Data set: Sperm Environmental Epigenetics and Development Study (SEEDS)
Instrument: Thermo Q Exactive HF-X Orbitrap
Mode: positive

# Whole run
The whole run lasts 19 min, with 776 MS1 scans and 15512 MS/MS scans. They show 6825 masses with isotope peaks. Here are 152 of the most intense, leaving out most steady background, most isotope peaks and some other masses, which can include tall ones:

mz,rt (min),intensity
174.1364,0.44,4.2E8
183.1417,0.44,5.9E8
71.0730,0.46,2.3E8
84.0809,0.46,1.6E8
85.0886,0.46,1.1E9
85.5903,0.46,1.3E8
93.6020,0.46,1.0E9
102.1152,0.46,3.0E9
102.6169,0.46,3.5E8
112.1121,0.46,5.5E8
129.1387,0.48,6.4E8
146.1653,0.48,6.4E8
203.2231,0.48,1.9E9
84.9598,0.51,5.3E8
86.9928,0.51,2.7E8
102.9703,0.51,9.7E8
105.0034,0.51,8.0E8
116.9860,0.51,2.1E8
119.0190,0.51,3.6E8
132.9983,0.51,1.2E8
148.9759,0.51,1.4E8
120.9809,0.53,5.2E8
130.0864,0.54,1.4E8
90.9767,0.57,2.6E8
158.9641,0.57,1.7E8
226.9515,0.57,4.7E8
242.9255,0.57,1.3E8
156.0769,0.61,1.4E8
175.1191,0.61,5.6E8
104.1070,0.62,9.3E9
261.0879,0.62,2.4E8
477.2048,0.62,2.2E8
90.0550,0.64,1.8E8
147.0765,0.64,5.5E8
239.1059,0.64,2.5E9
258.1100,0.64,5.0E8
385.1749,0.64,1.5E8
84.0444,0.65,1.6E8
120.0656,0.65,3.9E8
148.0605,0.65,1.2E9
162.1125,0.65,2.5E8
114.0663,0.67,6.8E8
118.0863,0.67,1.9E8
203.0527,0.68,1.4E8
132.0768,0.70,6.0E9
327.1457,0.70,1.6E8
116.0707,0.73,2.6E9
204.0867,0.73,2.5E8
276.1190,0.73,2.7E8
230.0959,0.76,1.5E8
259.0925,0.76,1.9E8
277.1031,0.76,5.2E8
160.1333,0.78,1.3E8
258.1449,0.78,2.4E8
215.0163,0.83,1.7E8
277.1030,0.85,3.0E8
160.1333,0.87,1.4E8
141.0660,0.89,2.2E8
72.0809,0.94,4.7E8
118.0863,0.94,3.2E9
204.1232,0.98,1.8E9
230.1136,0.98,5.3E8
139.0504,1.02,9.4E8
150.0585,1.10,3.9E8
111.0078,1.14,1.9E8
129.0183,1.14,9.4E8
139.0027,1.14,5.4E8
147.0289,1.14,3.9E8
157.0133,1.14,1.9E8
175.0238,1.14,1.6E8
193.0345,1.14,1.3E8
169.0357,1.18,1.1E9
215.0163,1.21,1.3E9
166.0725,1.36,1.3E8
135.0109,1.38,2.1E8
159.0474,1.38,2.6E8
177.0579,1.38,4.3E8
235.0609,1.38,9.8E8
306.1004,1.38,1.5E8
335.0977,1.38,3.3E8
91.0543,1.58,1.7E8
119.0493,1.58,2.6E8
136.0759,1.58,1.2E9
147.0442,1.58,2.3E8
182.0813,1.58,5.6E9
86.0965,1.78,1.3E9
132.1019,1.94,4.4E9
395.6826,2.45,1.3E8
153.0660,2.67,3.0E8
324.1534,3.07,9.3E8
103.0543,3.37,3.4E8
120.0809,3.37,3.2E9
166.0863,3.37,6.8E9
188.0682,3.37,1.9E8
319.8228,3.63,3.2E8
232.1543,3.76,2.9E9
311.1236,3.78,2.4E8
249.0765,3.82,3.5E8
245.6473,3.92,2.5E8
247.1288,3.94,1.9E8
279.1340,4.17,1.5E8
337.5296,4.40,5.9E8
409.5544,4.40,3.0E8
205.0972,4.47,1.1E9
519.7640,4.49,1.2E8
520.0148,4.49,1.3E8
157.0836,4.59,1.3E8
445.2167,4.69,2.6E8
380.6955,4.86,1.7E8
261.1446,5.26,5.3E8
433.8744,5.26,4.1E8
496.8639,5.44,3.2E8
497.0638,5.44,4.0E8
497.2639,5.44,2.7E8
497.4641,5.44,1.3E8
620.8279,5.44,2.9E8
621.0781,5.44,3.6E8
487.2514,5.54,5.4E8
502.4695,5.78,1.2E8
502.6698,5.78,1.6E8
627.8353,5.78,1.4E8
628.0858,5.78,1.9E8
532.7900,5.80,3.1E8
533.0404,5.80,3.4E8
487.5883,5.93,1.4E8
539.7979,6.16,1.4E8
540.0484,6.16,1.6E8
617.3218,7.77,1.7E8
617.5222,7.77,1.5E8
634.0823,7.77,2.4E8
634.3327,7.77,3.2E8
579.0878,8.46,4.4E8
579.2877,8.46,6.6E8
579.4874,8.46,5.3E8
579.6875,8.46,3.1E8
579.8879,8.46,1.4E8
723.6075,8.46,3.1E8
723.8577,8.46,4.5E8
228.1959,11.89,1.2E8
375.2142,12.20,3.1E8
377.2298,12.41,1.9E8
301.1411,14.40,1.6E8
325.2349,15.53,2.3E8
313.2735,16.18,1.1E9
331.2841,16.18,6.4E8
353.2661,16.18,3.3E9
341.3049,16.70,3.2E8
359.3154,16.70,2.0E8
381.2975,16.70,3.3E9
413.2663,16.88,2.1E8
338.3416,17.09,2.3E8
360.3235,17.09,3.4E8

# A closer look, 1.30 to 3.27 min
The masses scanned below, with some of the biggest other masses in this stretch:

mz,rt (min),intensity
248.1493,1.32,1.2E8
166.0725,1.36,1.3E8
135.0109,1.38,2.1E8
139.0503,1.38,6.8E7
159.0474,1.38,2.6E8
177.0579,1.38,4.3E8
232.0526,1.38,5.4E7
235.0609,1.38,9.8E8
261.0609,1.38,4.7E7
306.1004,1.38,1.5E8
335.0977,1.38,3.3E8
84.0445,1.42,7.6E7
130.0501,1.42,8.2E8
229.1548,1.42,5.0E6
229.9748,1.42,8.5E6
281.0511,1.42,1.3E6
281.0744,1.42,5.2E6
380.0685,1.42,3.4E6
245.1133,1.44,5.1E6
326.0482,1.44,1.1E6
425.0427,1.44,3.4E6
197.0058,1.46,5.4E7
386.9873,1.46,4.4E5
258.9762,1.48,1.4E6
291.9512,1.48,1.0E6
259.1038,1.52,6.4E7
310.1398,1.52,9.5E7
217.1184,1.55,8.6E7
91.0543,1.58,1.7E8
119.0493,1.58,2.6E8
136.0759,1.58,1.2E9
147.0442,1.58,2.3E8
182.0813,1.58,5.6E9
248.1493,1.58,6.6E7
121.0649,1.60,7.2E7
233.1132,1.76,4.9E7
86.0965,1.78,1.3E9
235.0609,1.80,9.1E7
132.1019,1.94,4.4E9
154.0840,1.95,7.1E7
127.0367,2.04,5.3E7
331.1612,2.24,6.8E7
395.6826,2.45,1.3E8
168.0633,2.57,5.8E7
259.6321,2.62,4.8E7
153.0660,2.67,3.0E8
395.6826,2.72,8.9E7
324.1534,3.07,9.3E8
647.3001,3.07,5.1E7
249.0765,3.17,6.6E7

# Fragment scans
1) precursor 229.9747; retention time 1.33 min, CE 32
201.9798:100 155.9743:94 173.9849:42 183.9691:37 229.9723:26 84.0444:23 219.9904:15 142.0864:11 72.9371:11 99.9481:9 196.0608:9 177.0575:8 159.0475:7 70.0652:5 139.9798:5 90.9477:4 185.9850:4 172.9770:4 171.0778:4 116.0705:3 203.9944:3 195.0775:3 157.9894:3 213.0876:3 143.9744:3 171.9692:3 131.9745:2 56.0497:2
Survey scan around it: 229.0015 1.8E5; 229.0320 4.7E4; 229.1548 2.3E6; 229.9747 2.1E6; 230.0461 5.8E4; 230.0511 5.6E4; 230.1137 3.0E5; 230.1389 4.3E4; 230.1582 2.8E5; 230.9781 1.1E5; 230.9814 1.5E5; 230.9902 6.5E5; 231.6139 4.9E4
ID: Reads as inorganic or metal-containing ion. Estimated probability 0.80.

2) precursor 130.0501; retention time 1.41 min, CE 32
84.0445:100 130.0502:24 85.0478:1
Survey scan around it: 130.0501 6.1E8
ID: Ion formula C5H8NO3+; adduct and structure open. May be an in-source fragment. Estimated probability 1.00.
Assigned peaks:
130.0502 C5H8NO3+ (precursor)
84.0445 C4H6NO+ loss of CH2O2

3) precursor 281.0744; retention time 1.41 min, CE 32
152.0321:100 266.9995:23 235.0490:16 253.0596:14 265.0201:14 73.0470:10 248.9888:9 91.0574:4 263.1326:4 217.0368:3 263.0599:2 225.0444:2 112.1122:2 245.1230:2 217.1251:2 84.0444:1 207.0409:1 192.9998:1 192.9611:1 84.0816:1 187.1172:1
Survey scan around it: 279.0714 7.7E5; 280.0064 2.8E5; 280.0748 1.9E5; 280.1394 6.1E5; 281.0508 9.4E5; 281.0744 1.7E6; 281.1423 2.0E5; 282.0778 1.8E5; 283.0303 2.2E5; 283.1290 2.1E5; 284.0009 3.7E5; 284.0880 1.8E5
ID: Ion formula C10H14N2NaO6+; adduct and structure open. Another ion of the same compound would help confirm this. Estimated probability 0.98.
Assigned peaks:
152.0321 C5H7NNaO3+ loss of C5H7NO3

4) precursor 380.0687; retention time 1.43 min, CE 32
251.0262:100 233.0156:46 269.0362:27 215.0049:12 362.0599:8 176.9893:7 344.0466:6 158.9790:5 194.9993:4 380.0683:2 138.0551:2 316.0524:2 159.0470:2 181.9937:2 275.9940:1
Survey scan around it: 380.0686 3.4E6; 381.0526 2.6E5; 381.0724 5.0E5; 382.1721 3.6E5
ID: Level 4: C20H14NO5P | [M+H]+.
Assigned peaks:
380.0683 C20H15NO5P+ (precursor)
344.0466 C20H11NO3P+ loss of 2 H2O
269.0362 C15H10O3P+ loss of C5H5NO2

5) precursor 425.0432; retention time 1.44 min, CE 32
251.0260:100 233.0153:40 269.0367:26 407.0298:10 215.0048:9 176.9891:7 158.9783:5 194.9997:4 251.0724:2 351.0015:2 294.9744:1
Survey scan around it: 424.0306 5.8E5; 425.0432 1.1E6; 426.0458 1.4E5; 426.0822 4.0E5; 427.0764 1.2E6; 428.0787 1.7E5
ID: Candidate ion formulas, none certain: C12H17N4O9S2+, score 0.21. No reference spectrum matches.

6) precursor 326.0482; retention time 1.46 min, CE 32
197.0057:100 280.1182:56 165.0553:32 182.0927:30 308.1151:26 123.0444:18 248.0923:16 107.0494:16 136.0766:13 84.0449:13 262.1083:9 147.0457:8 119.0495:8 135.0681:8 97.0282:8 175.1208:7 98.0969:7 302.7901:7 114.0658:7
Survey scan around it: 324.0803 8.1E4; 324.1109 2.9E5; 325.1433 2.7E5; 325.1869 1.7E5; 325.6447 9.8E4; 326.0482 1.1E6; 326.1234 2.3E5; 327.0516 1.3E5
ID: Tentative composition C11H13NNaO9+. Another ion of the same compound would help confirm this. Estimated probability 0.82.
Assigned peaks:
197.0057 C6H6NaO6+ loss of C5H7NO3
165.0553 C9H9O3+ loss of C2H4NNaO6
136.0766 C8H10NO+ loss of C3H3NaO8
123.0444 C7H7O2+
119.0495 C8H7O+
107.0494 C7H7O+
97.0282 C5H5O2+
84.0449 C4H6NO+

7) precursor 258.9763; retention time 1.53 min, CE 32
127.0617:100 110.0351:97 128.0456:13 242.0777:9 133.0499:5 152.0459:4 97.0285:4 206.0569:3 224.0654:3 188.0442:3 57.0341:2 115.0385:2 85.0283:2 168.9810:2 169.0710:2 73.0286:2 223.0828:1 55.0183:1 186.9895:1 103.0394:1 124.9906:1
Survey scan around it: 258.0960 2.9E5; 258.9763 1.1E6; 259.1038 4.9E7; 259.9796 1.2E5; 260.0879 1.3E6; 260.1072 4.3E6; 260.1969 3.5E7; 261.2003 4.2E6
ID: Formula: undetermined. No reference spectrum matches. The spectrum may be mixed.

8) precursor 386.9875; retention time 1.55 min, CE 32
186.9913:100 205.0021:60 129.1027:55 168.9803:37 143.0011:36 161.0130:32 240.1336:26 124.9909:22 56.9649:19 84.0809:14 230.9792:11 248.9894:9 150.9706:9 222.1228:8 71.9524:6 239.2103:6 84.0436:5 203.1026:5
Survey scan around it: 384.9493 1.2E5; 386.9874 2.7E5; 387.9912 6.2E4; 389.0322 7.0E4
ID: By mass alone: 129.1027 C6H13N2O+, 84.0809 C5H10N+. Formula: undetermined. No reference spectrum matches.

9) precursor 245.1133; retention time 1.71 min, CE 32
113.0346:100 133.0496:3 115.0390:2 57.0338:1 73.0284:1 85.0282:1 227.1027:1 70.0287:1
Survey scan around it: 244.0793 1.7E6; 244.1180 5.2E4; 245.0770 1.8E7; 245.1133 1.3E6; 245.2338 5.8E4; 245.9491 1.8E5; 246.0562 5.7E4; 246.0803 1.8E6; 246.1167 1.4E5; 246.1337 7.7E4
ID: Likely formula C10H16N2O5 ([M+H]+, ion C10H17N2O5+). Estimated probability 0.71. The spectrum may be mixed.
Assigned peaks:
113.0346 C4H5N2O2+ loss of C6H12O3

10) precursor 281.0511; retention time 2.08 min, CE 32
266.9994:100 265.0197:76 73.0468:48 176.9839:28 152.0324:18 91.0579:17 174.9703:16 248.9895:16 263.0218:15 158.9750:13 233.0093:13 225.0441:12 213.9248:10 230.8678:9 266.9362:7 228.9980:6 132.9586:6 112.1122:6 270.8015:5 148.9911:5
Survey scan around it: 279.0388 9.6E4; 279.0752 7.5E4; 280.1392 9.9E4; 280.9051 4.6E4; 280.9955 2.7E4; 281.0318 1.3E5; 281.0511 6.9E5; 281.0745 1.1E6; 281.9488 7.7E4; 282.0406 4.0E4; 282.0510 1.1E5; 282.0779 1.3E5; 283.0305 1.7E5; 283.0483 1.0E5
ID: Reads as siloxane background ion. Estimated probability 0.95. The spectrum may be mixed.

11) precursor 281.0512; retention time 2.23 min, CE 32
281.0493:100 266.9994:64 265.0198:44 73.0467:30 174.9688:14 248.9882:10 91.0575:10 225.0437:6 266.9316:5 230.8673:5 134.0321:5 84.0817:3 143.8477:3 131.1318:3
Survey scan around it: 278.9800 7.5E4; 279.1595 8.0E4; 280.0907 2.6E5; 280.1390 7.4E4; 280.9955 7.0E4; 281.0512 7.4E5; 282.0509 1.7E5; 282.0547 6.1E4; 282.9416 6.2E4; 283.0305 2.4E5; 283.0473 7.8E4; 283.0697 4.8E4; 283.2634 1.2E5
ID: Reads as siloxane background ion. Estimated probability 0.95.

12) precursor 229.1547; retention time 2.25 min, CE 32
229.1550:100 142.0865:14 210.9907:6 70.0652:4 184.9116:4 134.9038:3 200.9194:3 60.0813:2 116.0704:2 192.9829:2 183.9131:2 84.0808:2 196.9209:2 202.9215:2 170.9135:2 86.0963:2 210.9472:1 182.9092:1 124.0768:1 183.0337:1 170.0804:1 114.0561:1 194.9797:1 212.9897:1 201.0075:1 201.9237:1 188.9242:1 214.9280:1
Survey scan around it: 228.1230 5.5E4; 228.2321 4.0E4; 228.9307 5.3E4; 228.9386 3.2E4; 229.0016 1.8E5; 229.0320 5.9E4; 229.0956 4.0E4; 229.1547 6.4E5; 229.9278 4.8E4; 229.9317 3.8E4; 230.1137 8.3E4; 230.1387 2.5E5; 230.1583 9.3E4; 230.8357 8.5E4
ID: Tentatively Tmap, CC(C(=O)N1CCCC1C(=O)[O-])[N+](C)(C)C (C11H21N2O3, [M]+). Estimated probability 0.68.
Ranked candidates for C11H20N2O3 [M]+:
Tmap, CC(C(=O)N1CCCC1C(=O)[O-])[N+](C)(C)C (0.68)
not listed (0.32)
Assigned peaks:
229.1550 C11H21N2O3+ (precursor)
170.0804 C8H12NO3+ loss of C3H9N
142.0865 C7H12NO2+ loss of C4H9NO
116.0704 C5H10NO2+ loss of C6H11NO
86.0963 C5H12N+ loss of C6H9NO3
84.0808 C5H10N+ loss of C6H11NO3
70.0652 C4H8N+ loss of C7H13NO3
60.0813 C3H10N+ loss of C8H11NO3

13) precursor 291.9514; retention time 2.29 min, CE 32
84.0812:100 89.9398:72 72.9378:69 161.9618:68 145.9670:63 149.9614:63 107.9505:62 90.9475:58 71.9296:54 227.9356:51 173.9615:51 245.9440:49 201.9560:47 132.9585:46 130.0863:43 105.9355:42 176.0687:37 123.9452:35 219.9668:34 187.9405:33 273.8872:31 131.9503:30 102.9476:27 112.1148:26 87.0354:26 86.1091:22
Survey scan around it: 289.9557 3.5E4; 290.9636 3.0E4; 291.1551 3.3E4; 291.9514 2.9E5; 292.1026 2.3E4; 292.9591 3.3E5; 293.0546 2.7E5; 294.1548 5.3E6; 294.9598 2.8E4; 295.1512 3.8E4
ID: Reads as inorganic or metal-containing ion. Estimated probability 0.80.

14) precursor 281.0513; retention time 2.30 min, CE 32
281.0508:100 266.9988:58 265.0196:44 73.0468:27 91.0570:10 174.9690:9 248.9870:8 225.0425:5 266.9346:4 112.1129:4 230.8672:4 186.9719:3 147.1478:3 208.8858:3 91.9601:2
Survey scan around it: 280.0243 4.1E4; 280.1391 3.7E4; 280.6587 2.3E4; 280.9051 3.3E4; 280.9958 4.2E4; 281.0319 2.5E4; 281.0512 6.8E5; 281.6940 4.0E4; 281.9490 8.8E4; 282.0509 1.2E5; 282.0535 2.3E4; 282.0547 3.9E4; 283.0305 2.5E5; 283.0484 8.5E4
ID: Reads as siloxane background ion. Estimated probability 0.95.

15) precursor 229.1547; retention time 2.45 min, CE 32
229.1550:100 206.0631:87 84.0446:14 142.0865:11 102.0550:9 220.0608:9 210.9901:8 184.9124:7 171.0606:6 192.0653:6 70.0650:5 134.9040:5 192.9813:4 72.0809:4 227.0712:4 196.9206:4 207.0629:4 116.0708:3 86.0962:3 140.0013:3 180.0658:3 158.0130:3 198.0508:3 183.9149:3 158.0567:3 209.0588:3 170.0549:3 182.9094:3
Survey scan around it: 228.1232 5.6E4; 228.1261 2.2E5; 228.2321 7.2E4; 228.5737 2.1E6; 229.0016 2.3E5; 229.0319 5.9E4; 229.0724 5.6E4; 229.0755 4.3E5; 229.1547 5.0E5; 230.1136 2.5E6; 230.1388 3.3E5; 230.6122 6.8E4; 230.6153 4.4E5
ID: Ion formula C11H21N2O3+; adduct and structure open. A better scan would help confirm this. The spectrum may be mixed.

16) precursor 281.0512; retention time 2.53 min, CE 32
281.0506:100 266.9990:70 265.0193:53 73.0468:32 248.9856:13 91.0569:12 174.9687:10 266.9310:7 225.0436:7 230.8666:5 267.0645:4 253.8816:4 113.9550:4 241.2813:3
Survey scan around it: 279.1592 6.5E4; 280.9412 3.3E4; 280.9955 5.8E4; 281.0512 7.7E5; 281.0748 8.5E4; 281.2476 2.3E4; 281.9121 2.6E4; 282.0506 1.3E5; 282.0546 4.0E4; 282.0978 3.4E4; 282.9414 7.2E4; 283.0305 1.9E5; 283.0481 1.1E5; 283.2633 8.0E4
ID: Reads as siloxane background ion. Estimated probability 0.95.

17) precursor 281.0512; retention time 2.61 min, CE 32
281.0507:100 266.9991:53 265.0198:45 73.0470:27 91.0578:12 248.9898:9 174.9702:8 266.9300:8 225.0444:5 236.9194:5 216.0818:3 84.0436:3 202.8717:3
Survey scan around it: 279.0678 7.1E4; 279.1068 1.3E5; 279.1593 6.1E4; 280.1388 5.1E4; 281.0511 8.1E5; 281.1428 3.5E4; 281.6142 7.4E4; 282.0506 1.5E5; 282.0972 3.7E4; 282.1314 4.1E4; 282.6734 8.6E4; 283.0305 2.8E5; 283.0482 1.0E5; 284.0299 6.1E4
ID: Reads as siloxane background ion. Estimated probability 0.95.

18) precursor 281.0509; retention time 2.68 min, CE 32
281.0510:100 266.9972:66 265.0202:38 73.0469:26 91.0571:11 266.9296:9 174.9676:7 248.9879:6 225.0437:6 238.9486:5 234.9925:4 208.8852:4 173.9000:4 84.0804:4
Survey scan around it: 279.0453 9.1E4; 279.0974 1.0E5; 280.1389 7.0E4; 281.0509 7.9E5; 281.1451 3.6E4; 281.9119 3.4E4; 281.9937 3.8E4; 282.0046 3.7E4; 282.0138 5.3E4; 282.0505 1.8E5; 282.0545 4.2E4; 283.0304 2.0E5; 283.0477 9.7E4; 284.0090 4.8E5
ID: Reads as siloxane background ion. Estimated probability 0.95.

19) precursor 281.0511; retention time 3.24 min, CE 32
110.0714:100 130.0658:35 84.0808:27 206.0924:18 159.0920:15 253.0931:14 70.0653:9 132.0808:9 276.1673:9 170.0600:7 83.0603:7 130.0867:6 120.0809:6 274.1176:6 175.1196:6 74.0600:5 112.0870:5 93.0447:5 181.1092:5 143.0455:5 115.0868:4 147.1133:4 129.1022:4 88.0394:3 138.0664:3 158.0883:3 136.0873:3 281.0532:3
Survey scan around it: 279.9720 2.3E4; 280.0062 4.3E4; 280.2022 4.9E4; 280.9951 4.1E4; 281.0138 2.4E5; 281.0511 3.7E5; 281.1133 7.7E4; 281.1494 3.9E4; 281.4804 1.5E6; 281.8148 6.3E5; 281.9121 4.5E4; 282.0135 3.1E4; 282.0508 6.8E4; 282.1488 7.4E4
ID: Reads as siloxane background ion. A better scan would help confirm this. Estimated probability 0.93. The spectrum may be mixed.

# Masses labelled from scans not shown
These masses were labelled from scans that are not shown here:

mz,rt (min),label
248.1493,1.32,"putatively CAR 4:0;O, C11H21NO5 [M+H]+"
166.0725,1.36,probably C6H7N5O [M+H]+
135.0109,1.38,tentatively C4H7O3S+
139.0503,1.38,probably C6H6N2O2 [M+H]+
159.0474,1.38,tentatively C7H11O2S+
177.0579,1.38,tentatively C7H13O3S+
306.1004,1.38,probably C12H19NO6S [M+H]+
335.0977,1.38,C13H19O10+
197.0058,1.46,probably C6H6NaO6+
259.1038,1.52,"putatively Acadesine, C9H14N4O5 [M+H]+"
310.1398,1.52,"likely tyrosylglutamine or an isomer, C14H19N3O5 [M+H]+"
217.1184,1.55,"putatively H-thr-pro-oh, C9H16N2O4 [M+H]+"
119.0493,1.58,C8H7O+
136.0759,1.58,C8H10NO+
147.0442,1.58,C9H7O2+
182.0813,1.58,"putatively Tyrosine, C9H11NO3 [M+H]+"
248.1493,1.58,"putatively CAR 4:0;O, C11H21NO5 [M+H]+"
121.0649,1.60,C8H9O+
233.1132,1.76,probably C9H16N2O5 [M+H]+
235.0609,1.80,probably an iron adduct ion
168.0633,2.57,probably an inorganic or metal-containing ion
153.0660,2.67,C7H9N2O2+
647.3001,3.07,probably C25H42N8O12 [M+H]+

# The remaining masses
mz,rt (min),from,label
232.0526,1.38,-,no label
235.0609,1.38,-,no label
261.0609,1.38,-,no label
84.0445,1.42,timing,probably an in-source fragment of the molecule that gives 130.0501 (C5H8NO3+)
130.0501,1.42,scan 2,C5H8NO3+
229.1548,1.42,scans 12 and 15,"tentatively Tmap, C11H21N2O3 [M]+"
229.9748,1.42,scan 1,probably an inorganic or metal-containing ion
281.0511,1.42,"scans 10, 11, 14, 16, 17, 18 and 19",probably a siloxane background ion
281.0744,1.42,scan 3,probably C10H14N2NaO6+
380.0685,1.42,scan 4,probably C20H14NO5P [M+H]+
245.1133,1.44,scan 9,probably C10H16N2O5 [M+H]+ (the spectrum may be mixed)
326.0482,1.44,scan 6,tentatively C11H13NNaO9+
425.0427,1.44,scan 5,no label
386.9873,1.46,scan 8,no label
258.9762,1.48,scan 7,no label
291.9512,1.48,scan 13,probably an inorganic or metal-containing ion
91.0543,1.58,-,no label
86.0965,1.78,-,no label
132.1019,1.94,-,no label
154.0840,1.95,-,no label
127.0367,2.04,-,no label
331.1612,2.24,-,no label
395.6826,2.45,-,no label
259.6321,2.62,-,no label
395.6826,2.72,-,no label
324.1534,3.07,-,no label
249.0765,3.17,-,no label